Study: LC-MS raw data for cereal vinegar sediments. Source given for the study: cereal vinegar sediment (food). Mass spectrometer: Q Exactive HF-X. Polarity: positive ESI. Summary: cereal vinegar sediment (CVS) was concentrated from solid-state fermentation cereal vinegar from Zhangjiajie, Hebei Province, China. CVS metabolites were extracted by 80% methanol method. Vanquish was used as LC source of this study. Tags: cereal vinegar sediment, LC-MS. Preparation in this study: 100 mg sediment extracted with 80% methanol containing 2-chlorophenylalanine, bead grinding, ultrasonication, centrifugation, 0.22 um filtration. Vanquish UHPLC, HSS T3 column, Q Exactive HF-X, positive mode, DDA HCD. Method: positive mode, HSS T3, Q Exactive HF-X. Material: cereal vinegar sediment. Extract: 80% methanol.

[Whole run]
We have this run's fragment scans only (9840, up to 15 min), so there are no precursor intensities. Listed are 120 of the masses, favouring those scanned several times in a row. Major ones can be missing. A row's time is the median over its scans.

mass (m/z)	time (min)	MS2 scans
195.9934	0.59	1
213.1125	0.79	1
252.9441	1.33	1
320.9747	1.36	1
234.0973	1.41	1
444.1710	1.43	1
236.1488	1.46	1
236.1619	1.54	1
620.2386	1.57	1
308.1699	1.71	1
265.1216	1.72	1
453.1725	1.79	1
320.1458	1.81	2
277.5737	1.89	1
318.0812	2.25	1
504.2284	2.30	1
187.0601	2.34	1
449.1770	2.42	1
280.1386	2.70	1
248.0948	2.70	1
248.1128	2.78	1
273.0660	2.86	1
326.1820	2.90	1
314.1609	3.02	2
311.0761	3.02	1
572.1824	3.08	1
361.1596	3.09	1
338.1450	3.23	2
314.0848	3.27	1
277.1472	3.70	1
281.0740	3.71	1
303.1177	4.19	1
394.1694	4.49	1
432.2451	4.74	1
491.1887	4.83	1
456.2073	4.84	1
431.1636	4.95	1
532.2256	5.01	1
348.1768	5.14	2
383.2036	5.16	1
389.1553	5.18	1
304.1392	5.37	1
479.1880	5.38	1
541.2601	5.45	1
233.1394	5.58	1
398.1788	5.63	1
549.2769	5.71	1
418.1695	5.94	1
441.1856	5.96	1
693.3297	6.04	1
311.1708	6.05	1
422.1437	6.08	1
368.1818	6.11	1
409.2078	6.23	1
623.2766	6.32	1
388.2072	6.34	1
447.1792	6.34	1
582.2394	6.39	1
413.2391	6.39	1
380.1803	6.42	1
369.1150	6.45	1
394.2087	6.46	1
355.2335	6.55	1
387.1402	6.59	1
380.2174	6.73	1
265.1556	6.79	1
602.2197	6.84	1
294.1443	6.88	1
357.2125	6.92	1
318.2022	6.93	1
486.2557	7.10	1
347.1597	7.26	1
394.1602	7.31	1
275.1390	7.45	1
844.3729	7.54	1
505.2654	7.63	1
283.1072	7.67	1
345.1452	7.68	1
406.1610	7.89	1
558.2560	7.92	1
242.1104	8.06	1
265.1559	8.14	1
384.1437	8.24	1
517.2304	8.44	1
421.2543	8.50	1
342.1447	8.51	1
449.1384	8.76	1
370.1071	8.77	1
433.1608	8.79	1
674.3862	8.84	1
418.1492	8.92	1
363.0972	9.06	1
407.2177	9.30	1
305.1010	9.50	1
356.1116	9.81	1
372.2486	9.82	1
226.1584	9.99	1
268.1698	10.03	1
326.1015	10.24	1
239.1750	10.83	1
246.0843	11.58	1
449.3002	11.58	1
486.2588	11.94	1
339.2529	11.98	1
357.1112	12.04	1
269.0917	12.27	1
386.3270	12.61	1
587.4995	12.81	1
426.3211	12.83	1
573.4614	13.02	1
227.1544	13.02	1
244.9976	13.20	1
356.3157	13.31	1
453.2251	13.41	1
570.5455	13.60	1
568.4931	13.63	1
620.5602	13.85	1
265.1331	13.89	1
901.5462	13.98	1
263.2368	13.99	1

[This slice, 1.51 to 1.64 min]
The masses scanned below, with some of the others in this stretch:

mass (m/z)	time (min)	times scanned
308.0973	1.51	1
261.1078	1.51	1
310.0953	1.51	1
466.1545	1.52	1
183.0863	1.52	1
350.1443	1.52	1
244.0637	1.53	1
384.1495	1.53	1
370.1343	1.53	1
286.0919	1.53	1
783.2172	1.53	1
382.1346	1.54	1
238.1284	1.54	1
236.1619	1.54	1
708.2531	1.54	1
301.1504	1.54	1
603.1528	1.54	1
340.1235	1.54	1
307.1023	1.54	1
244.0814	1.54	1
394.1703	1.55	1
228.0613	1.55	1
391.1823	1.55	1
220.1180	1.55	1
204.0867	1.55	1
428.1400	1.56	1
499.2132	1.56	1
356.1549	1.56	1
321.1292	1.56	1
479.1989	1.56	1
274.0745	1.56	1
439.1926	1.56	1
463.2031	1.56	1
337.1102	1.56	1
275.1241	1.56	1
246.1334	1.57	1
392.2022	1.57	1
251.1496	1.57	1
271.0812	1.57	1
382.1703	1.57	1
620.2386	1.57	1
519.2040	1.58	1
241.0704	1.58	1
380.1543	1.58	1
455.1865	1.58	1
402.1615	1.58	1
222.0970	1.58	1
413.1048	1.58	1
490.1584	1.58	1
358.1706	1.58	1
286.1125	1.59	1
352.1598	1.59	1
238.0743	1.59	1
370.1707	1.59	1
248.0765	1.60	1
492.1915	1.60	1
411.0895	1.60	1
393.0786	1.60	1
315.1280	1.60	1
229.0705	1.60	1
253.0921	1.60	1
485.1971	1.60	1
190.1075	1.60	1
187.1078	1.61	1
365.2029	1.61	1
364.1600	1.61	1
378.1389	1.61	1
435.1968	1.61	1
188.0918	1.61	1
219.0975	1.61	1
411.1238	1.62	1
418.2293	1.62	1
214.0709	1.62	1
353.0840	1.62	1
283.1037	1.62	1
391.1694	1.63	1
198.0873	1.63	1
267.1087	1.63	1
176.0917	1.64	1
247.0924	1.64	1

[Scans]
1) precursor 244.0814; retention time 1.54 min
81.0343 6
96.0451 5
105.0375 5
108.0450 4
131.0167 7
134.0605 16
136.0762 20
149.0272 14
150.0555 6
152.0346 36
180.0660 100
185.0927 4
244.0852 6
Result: Ion C10H14NO6+, likely [M+H]+ of C10H13NO6; structure open. Class: Carboxylic acids and derivatives.
Peak assignments: 81.0343 C5H5O+ (loss of C5H9NO5); 96.0451 C5H6NO+ (loss of C5H8O5); 108.0450 C6H6NO+ (loss of C4H8O5); 134.0605 C8H8NO+ (loss of C2H6O5); 136.0762 C8H10NO+ (loss of C2H4O5); 150.0555 C8H8NO2+ (loss of C2H6O4); 152.0346 C7H6NO3+ (loss of C3H8O3); 180.0660 C9H10NO3+ (loss of CH2O2 + H2O); 244.0852 precursor

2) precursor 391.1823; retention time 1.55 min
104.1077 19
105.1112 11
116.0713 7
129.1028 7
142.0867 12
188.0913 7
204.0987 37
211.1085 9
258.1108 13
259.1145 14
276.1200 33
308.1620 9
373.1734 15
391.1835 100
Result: Tentative formulas, best first: C15H27N4O8+, score 0.56. If right, neutral C15H26N4O8, [M+H]+. Assuming C15H27N4O8+: fragments: 373.1734 C15H25N4O7+, 276.1200 C10H18N3O6+, 259.1145 C7H19N2O8+, 211.1085 C10H15N2O3+, 204.0987 C7H14N3O4+, 142.0867 C7H12NO2+, 129.1028 C6H13N2O+, 116.0713 C5H10NO2+, 104.1077 C5H14NO+. Neutral losses: H2O to 373.1734.

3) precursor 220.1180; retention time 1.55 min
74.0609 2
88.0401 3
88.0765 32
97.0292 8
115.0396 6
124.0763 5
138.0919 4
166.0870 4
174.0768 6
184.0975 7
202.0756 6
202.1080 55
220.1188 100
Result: Ion formula C9H18NO5+; adduct and structure open.
Peak assignments: 74.0609 C3H8NO+ (loss of C6H10O4); 88.0401 C3H6NO2+ (loss of C6H12O3); 88.0765 C4H10NO+ (loss of C5H8O4); 97.0292 C5H5O2+; 115.0396 C5H7O3+ (loss of C4H11NO2); 124.0763 C7H10NO+; 138.0919 C8H12NO+; 166.0870 C9H12NO2+ (loss of 3 H2O); 174.0768 C7H12NO4+ (loss of C2H6O); 184.0975 C9H14NO3+ (loss of 2 H2O); 202.1080 C9H16NO4+ (loss of H2O); 220.1188 precursor

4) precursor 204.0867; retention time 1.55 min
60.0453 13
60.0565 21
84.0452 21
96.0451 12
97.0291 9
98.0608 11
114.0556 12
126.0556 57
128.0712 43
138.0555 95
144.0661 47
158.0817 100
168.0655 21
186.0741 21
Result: Ion formula C8H14NO5+; adduct and structure open.
Peak assignments: 60.0453 C2H6NO+ (loss of C6H8O4); 84.0452 C4H6NO+ (loss of C4H8O4); 96.0451 C5H6NO+ (loss of C3H8O4); 97.0291 C5H5O2+ (loss of C3H9NO3); 98.0608 C5H8NO+ (loss of C3H6O4); 114.0556 C5H8NO2+ (loss of C3H6O3); 126.0556 C6H8NO2+ (loss of C2H6O3); 128.0712 C6H10NO2+ (loss of C2H4O3); 138.0555 C7H8NO2+; 144.0661 C6H10NO3+ (loss of C2H4O2); 158.0817 C7H12NO3+ (loss of CH2O2); 168.0655 C8H10NO3+ (loss of 2 H2O)

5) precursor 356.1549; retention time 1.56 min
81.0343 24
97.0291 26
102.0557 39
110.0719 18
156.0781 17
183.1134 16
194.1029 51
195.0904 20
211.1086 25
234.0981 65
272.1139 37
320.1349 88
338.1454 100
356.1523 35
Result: Ion formula probably C13H26NO10+.
Peak assignments: 81.0343 C5H5O+; 97.0291 C5H5O2+; 102.0557 C4H8NO2+; 194.1029 C7H16NO5+ (loss of C6H10O5); 195.0904 C10H13NO3+•; 234.0981 C9H16NO6+ (loss of C4H10O4); 272.1139 C12H18NO6+; 320.1349 C13H22NO8+ (loss of 2 H2O); 338.1454 C13H24NO9+ (loss of H2O)

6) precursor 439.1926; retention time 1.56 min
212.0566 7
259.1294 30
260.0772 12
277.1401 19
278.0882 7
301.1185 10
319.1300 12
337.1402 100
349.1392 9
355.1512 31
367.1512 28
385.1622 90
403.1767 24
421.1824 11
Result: Tentative formulas, best first: C17H31N2O11+, score 0.61. If right, neutral C17H30N2O11, [M+H]+. Assuming C17H31N2O11+: assigned ions: 421.1824 C17H29N2O10+, 385.1622 C17H25N2O8+, 367.1512 C17H23N2O7+, 355.1512 C16H23N2O7+, 337.1402 C16H21N2O6+, 319.1300 C16H19N2O5+, 278.0882 C10H16NO8+, 277.1401 C11H21N2O6+, 260.0772 C10H14NO7+, 259.1294 C11H19N2O5+, 212.0566 C9H10NO5+. Neutral losses: 3 H2O to 385.1622, C6H10O5 to 277.1401, C6H12O6 to 259.1294.

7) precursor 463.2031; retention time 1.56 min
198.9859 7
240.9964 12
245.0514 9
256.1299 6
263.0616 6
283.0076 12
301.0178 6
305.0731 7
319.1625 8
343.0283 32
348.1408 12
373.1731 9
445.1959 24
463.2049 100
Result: Ion formula probably C18H31N4O10+. Another ion of the same compound would help confirm this.
Peak assignments: 245.0514 C6H13O10+; 256.1299 C11H18N3O4+; 319.1625 C12H23N4O6+ (loss of C6H8O4); 348.1408 C13H22N3O8+ (loss of C5H9NO2); 373.1731 C15H25N4O7+ (loss of C3H6O3); 445.1959 C18H29N4O9+ (loss of H2O); 463.2049 precursor

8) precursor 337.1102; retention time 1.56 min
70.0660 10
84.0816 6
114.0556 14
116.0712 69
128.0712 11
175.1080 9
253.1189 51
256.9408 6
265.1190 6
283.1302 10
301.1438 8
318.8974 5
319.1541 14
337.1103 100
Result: Fragments with one fitting formula: 128.0712 C6H10NO2+, 116.0712 C5H10NO2+, 114.0556 C5H8NO2+, 84.0816 C5H10N+, 70.0660 C4H8N+. Possible markers: 70.0660 (proline immonium).

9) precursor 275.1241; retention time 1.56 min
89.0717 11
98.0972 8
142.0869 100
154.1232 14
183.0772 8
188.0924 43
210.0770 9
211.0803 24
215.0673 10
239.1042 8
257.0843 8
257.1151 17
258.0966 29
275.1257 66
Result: Ion formula C11H19N2O6+; adduct and structure open.
Peak assignments: 89.0717 C3H9N2O+ (loss of C8H10O5); 98.0972 C6H12N+ (loss of C5H7NO6); 142.0869 C7H12NO2+ (loss of C4H7NO4); 154.1232 C9H16NO+ (loss of C2H3NO5); 183.0772 C8H11N2O3+ (loss of C3H8O3); 188.0924 C8H14NO4+ (loss of C3H5NO2); 210.0770 C10H12NO4+; 215.0673 C8H11N2O5+ (loss of C3H8O); 239.1042 C11H15N2O4+ (loss of 2 H2O); 257.1151 C11H17N2O5+ (loss of H2O); 275.1257 precursor

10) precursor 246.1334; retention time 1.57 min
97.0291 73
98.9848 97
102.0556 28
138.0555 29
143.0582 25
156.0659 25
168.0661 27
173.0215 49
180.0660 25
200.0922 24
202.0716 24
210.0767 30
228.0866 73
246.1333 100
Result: Ion formula C11H20NO5+; adduct and structure open. Another ion of the same compound would help confirm this.
Peak assignments: 97.0291 C5H5O2+ (loss of C6H15NO3); 102.0556 C4H8NO2+ (loss of C7H12O3); 156.0659 C7H10NO3+ (loss of C4H10O2); 168.0661 C8H10NO3+; 180.0660 C9H10NO3+; 200.0922 C9H14NO4+ (loss of C2H6O); 202.0716 C8H12NO5+ (loss of C3H8); 246.1333 precursor

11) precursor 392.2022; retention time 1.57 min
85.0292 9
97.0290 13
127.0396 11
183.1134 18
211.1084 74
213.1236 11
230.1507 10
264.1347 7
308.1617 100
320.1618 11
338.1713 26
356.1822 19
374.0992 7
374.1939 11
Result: Ion formula probably C16H30N3O8+.
Peak assignments: 85.0292 C4H5O2+; 97.0290 C5H5O2+; 127.0396 C6H7O3+; 183.1134 C9H15N2O2+; 211.1084 C10H15N2O3+ (loss of C6H15NO5); 213.1236 C10H17N2O3+ (loss of C6H13NO5); 230.1507 C10H20N3O3+ (loss of C6H10O5); 264.1347 C13H18N3O3+; 308.1617 C15H22N3O4+; 320.1618 C16H22N3O4+; 356.1822 C16H26N3O6+ (loss of 2 H2O); 374.1939 C16H28N3O7+ (loss of H2O)

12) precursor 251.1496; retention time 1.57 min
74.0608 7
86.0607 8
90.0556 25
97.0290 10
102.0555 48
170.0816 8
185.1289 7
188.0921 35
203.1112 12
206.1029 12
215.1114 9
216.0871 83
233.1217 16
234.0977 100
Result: Fragments with one fitting formula: 102.0555 C4H8NO2+, 90.0556 C3H8NO2+, 86.0607 C4H8NO+, 74.0608 C3H8NO+.

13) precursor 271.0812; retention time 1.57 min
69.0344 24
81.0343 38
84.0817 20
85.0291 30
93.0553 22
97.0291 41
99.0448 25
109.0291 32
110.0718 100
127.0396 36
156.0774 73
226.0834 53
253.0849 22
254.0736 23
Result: Neutral losses: C6H10O5 to 109.0291. Fragments with one fitting formula: 156.0774 C6H10N3O2+, 127.0396 C6H7O3+, 110.0718 C5H8N3+, 109.0291 C6H5O2+, 99.0448 C5H7O2+, 97.0291 C5H5O2+, 93.0553 C3H9O3+, 85.0291 C4H5O2+, 84.0817 C5H10N+, 81.0343 C5H5O+. Possible markers: 110.0718 (histidine immonium), 84.0817 (lysine or pipecolate immonium).

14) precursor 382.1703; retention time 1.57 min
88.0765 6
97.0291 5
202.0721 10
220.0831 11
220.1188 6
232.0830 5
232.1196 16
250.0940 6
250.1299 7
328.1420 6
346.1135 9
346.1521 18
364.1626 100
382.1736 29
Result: Ion C15H28NO10+, likely [M+H]+ of C15H27NO10; structure open.
Peak assignments: 88.0765 C4H10NO+; 97.0291 C5H5O2+; 202.0721 C8H12NO5+ (loss of C7H16O5); 220.0831 C8H14NO6+ (loss of C7H14O4); 220.1188 C9H18NO5+ (loss of C6H10O5); 232.0830 C9H14NO6+ (loss of C6H14O4); 232.1196 C10H18NO5+ (loss of C5H10O5); 250.0940 C9H16NO7+ (loss of C6H12O3); 250.1299 C10H20NO6+ (loss of C5H8O4); 346.1521 C15H24NO8+ (loss of 2 H2O); 364.1626 C15H26NO9+ (loss of H2O); 382.1736 precursor

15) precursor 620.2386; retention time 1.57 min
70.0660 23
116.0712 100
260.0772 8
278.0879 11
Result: Ion formula probably C23H42NO18+.
Peak assignments: 70.0660 C4H8N+; 116.0712 C5H10NO2+; 260.0772 C10H14NO7+; 278.0879 C10H16NO8+

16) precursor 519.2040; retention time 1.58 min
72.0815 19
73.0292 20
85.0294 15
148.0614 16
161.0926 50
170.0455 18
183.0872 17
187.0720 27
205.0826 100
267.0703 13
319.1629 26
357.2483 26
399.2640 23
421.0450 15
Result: Fragments with one fitting formula: 170.0455 C7H8NO4+, 161.0926 C6H13N2O3+, 148.0614 C5H10NO4+, 73.0292 C3H5O2+, 72.0815 C4H10N+.

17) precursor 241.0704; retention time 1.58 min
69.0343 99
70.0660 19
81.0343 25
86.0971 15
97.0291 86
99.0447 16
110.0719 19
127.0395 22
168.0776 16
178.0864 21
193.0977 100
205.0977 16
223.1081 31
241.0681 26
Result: Fragments with one fitting formula: 168.0776 C7H10N3O2+, 127.0395 C6H7O3+, 110.0719 C5H8N3+, 99.0447 C5H7O2+, 97.0291 C5H5O2+, 81.0343 C5H5O+, 70.0660 C4H8N+, 69.0343 C4H5O+. Possible markers: 110.0719 (histidine immonium), 70.0660 (proline immonium).

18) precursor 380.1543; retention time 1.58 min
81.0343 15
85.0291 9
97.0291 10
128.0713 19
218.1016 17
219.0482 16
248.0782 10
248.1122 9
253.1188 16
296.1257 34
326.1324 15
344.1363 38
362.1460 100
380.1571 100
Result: Neutral losses: H2O to 362.1460, C6H10O5 to 218.1016. Fragments with one fitting formula: 128.0713 C6H10NO2+, 97.0291 C5H5O2+, 85.0291 C4H5O2+, 81.0343 C5H5O+.

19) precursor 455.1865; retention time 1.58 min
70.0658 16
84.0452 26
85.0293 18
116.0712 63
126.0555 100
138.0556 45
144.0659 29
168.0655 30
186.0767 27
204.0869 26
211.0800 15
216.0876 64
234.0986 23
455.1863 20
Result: Ion C17H31N2O12+, likely [M+H]+ of C17H30N2O12; structure open.
Peak assignments: 70.0658 C4H8N+; 84.0452 C4H6NO+; 85.0293 C4H5O2+; 116.0712 C5H10NO2+; 126.0555 C6H8NO2+; 138.0556 C7H8NO2+; 144.0659 C6H10NO3+; 168.0655 C8H10NO3+; 186.0767 C8H12NO4+; 204.0869 C8H14NO5+; 216.0876 C9H14NO5+; 234.0986 C9H16NO6+; 455.1863 precursor

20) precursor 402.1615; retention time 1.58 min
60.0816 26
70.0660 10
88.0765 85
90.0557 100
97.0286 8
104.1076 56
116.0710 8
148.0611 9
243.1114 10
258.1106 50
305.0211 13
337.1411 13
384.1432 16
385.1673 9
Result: Tentative formulas, best first: C14H28NO12+, score 0.08. Fragments with one fitting formula: 148.0611 C5H10NO4+, 116.0710 C5H10NO2+, 104.1076 C5H14NO+, 97.0286 C5H5O2+, 90.0557 C3H8NO2+, 88.0765 C4H10NO+. Possible markers: 104.1076 (choline).

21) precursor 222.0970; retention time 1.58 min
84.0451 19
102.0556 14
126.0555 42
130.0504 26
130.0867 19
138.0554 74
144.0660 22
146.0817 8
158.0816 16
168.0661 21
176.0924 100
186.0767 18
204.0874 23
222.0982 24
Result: Ion C8H16NO6+, likely [M+H]+ of C8H15NO6; structure open.
Peak assignments: 84.0451 C4H6NO+ (loss of C4H10O5); 102.0556 C4H8NO2+ (loss of C4H8O4); 126.0555 C6H8NO2+; 130.0504 C5H8NO3+ (loss of C3H8O3); 130.0867 C6H12NO2+ (loss of C2H4O4); 138.0554 C7H8NO2+; 144.0660 C6H10NO3+ (loss of C2H6O3); 146.0817 C6H12NO3+ (loss of C2H4O3); 158.0816 C7H12NO3+ (loss of CH2O2 + H2O); 168.0661 C8H10NO3+ (loss of 3 H2O); 176.0924 C7H14NO4+ (loss of CH2O2); 186.0767 C8H12NO4+ (loss of 2 H2O); 204.0874 C8H14NO5+ (loss of H2O); 222.0982 precursor

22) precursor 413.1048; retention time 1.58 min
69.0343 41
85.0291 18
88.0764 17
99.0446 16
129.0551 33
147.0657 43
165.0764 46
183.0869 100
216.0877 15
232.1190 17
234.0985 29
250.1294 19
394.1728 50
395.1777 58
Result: Fragments with one fitting formula: 165.0764 C6H13O5+, 147.0657 C6H11O4+, 129.0551 C6H9O3+, 99.0446 C5H7O2+, 88.0764 C4H10NO+, 85.0291 C4H5O2+, 69.0343 C4H5O+.

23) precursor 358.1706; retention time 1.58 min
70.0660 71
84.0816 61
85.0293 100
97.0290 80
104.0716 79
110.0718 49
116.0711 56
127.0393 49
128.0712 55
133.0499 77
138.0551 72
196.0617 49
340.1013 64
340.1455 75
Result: Ion formula probably C13H28NO10+.
Peak assignments: 85.0293 C4H5O2+; 97.0290 C5H5O2+; 127.0393 C6H7O3+; 133.0499 C5H9O4+; 196.0617 C9H10NO4+

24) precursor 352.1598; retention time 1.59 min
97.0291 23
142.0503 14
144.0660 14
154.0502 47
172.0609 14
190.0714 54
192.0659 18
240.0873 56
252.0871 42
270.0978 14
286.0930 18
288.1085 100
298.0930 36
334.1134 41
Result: Ion formula C14H26NO9+; adduct and structure open. Another ion of the same compound would help confirm this.
Peak assignments: 97.0291 C5H5O2+; 142.0503 C6H8NO3+; 144.0660 C6H10NO3+; 154.0502 C7H8NO3+; 172.0609 C7H10NO4+ (loss of C7H16O5); 190.0714 C7H12NO5+ (loss of C7H14O4); 192.0659 C10H10NO3+; 240.0873 C11H14NO5+; 252.0871 C12H14NO5+; 270.0978 C12H16NO6+; 286.0930 C12H16NO7+; 288.1085 C12H18NO7+

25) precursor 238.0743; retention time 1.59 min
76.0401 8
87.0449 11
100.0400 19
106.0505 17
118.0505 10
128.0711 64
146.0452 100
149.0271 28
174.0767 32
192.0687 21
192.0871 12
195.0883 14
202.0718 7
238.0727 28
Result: Ion formula C8H16NO5S+; adduct and structure open. Class: Carboxylic acids and derivatives.
Peak assignments: 76.0401 C2H6NO2+ (loss of C6H10O3S); 87.0449 C4H7O2+ (loss of C4H9NO3S); 100.0400 C4H6NO2+ (loss of C4H10O3S); 106.0505 C3H8NO3+ (loss of C5H8O2S); 118.0505 C4H8NO3+ (loss of C4H8O2S); 128.0711 C6H10NO2+ (loss of C2H6O3S); 146.0452 C5H8NO4+ (loss of C3H8OS); 149.0271 C5H9O3S+ (loss of C3H7NO2); 174.0767 C7H12NO4+ (loss of CH4OS); 192.0871 C7H14NO5+ (loss of CH2S); 202.0718 C8H12NO5+; 238.0727 precursor

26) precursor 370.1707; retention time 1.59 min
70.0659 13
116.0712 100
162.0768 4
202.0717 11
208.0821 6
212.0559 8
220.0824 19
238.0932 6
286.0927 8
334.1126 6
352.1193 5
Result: Ion formula C14H28NO10+; adduct and structure open.
Peak assignments: 70.0659 C4H8N+; 116.0712 C5H10NO2+; 162.0768 C6H12NO4+; 202.0717 C8H12NO5+; 208.0821 C7H14NO6+ (loss of C7H14O4); 220.0824 C8H14NO6+ (loss of C6H14O4); 238.0932 C8H16NO7+ (loss of C6H12O3); 286.0927 C12H16NO7+

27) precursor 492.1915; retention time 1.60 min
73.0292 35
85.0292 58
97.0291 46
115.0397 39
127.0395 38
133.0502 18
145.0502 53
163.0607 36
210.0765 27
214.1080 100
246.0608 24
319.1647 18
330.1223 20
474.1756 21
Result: Ion formula probably C17H34NO15+.
Peak assignments: 73.0292 C3H5O2+; 85.0292 C4H5O2+; 97.0291 C5H5O2+; 115.0397 C5H7O3+; 127.0395 C6H7O3+; 133.0502 C5H9O4+; 145.0502 C6H9O4+; 163.0607 C6H11O5+; 210.0765 C10H12NO4+; 214.1080 C10H16NO4+

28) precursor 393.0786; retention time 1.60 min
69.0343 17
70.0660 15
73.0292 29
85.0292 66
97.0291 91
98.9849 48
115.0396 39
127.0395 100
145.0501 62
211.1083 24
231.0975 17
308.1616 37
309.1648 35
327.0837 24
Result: Tentative formulas, best first: C14H21N2O7S2+, score 0.16. Fragments with one fitting formula: 145.0501 C6H9O4+, 127.0395 C6H7O3+, 115.0396 C5H7O3+, 97.0291 C5H5O2+, 85.0292 C4H5O2+, 73.0292 C3H5O2+, 70.0660 C4H8N+, 69.0343 C4H5O+. Possible markers: 70.0660 (proline immonium).

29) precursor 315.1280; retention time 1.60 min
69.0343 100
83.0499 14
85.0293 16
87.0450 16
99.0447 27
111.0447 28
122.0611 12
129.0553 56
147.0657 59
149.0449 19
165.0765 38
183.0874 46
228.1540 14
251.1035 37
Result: Neutral losses: C5H8O4 to 183.0874. Fragments with one fitting formula: 165.0765 C6H13O5+, 149.0449 C5H9O5+, 147.0657 C6H11O4+, 129.0553 C6H9O3+, 122.0611 C7H8NO+, 111.0447 C6H7O2+, 99.0447 C5H7O2+, 87.0450 C4H7O2+, 85.0293 C4H5O2+, 83.0499 C5H7O+, 69.0343 C4H5O+.

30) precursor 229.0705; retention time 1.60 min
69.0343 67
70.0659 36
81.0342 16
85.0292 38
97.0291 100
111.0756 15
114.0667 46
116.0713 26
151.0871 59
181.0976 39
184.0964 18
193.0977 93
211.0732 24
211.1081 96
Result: Neutral losses: C5H8O4 to 97.0291. Fragments with one fitting formula: 114.0667 C4H8N3O+, 97.0291 C5H5O2+, 85.0292 C4H5O2+, 81.0342 C5H5O+, 70.0659 C4H8N+, 69.0343 C4H5O+. Possible markers: 70.0659 (proline immonium).

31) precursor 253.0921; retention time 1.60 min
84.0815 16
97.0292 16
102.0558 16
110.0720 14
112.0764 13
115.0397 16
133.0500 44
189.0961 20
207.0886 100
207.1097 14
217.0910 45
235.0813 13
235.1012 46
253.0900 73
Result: Neutral losses: CH2O2 to 207.0886. Fragments with one fitting formula: 133.0500 C5H9O4+, 115.0397 C5H7O3+, 112.0764 C6H10NO+, 110.0720 C5H8N3+, 102.0558 C4H8NO2+, 84.0815 C5H10N+. Possible markers: 84.0815 (lysine or pipecolate immonium).

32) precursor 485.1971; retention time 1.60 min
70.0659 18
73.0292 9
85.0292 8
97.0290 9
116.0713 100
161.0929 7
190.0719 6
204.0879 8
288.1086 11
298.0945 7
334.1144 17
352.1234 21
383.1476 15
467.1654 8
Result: Ion formula probably C18H33N2O13+. Another ion of the same compound would help confirm this.
Peak assignments: 70.0659 C4H8N+; 73.0292 C3H5O2+; 85.0292 C4H5O2+; 97.0290 C5H5O2+; 116.0713 C5H10NO2+; 161.0929 C6H13N2O3+; 190.0719 C7H12NO5+; 204.0879 C8H14NO5+; 288.1086 C12H18NO7+ (loss of C6H15NO6); 334.1144 C13H20NO9+ (loss of C5H13NO4); 383.1476 C17H23N2O8+

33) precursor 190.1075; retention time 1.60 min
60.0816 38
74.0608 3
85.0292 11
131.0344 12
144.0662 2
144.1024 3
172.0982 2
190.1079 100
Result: Ion formula C8H16NO4+; adduct and structure open.
Peak assignments: 60.0816 C3H10N+ (loss of C5H6O4); 74.0608 C3H8NO+ (loss of C5H8O3); 85.0292 C4H5O2+ (loss of C4H11NO2); 131.0344 C5H7O4+ (loss of C3H9N); 144.0662 C6H10NO3+ (loss of C2H6O); 144.1024 C7H14NO2+ (loss of CH2O2); 172.0982 C8H14NO3+ (loss of H2O); 190.1079 precursor

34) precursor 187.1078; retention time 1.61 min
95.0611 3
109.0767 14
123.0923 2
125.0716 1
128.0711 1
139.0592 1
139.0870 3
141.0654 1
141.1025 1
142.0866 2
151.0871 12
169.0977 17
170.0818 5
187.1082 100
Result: Ion C8H15N2O3+, likely [M+H]+ of C8H14N2O3; structure open. Class: Azoles.
Peak assignments: 95.0611 C5H7N2+ (loss of C3H8O3); 109.0767 C6H9N2+ (loss of C2H6O3); 123.0923 C7H11N2+ (loss of CH2O2 + H2O); 125.0716 C6H9N2O+ (loss of C2H6O2); 128.0711 C6H10NO2+ (loss of C2H5NO); 139.0870 C7H11N2O+ (loss of CH4O2); 141.1025 C7H13N2O+ (loss of CH2O2); 142.0866 C7H12NO2+ (loss of CH3NO); 151.0871 C8H11N2O+ (loss of 2 H2O); 169.0977 C8H13N2O2+ (loss of H2O); 170.0818 C8H12NO3+ (loss of NH3); 187.1082 precursor

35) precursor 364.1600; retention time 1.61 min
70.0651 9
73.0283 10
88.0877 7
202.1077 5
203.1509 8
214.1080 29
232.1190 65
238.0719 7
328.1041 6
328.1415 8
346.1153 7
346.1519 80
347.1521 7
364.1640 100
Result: Ion C15H26NO9+, likely [M+H]+ of C15H25NO9; structure open.
Peak assignments: 70.0651 C4H8N+; 73.0283 C3H5O2+; 202.1077 C9H16NO4+ (loss of C6H10O5); 214.1080 C10H16NO4+ (loss of C5H10O5); 232.1190 C10H18NO5+ (loss of C5H8O4); 328.1415 C15H22NO7+ (loss of 2 H2O); 346.1519 C15H24NO8+ (loss of H2O); 364.1640 precursor

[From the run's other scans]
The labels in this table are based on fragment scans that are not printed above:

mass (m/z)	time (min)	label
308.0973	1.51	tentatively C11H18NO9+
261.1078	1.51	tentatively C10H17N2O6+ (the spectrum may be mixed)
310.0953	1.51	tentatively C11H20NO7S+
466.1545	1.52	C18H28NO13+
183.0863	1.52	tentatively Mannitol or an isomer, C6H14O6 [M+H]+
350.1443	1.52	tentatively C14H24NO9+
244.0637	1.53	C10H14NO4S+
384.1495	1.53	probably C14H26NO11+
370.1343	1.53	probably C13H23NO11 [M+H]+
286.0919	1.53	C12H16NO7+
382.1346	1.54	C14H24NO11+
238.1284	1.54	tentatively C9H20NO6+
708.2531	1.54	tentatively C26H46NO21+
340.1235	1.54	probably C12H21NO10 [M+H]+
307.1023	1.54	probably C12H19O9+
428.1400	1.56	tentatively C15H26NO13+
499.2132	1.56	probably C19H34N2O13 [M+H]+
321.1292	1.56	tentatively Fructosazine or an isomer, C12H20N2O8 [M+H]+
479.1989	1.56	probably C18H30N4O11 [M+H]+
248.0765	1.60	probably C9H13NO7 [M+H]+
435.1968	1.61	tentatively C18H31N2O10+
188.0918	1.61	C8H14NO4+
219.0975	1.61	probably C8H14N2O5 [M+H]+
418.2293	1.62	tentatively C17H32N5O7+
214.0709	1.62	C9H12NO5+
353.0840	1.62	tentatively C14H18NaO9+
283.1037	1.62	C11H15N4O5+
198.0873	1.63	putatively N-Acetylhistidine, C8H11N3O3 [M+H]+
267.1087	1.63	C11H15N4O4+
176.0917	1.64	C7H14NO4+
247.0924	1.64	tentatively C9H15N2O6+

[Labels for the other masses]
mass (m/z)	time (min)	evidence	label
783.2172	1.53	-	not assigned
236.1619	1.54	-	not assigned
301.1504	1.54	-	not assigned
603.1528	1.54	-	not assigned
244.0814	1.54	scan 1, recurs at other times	probably C10H13NO6 [M+H]+ (perhaps background, or a peak's tail)
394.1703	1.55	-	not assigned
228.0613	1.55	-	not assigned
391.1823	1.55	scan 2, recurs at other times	not assigned (perhaps background, or a peak's tail)
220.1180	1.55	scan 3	C9H18NO5+
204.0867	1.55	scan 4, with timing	probably [M+H-H2O]+ of the molecule that gives 222.0970 (C8H15NO6)
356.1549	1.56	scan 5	tentatively C13H26NO10+
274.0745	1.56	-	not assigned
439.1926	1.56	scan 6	not assigned
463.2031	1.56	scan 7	tentatively C18H31N4O10+
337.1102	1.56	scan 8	not assigned
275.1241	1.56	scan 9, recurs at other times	C11H19N2O6+ (perhaps background, or a peak's tail)
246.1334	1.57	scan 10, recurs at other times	probably C11H20NO5+ (perhaps background, or a peak's tail)
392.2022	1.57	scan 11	tentatively C16H30N3O8+
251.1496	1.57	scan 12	not assigned
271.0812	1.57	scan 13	not assigned
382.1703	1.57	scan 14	probably C15H27NO10 [M+H]+
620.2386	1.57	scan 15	tentatively C23H42NO18+
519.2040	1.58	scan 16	not assigned
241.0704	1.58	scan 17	not assigned
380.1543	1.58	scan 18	not assigned
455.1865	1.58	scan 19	probably C17H30N2O12 [M+H]+
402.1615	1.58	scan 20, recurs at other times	not assigned (perhaps background, or a peak's tail)
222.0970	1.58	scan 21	probably C8H15NO6 [M+H]+
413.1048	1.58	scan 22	not assigned
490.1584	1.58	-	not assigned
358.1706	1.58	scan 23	tentatively C13H28NO10+
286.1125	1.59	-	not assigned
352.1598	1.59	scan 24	probably C14H26NO9+
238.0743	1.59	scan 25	C8H16NO5S+
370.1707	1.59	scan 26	C14H28NO10+
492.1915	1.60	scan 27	tentatively C17H34NO15+
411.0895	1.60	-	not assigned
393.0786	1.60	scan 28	not assigned
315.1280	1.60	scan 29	not assigned
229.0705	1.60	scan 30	not assigned
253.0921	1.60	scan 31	not assigned
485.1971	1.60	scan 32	tentatively C18H33N2O13+
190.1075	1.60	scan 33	C8H16NO4+
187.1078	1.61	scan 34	probably C8H14N2O3 [M+H]+
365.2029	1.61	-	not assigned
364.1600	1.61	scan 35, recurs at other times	probably C15H25NO9 [M+H]+ (perhaps background, or a peak's tail)
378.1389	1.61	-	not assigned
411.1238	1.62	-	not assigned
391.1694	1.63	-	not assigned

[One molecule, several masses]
- At 1.58 min, 2 masses probably come from one molecule, C8H15NO6: 222.0970 [M+H]+ and 204.0867 [M+H-H2O]+.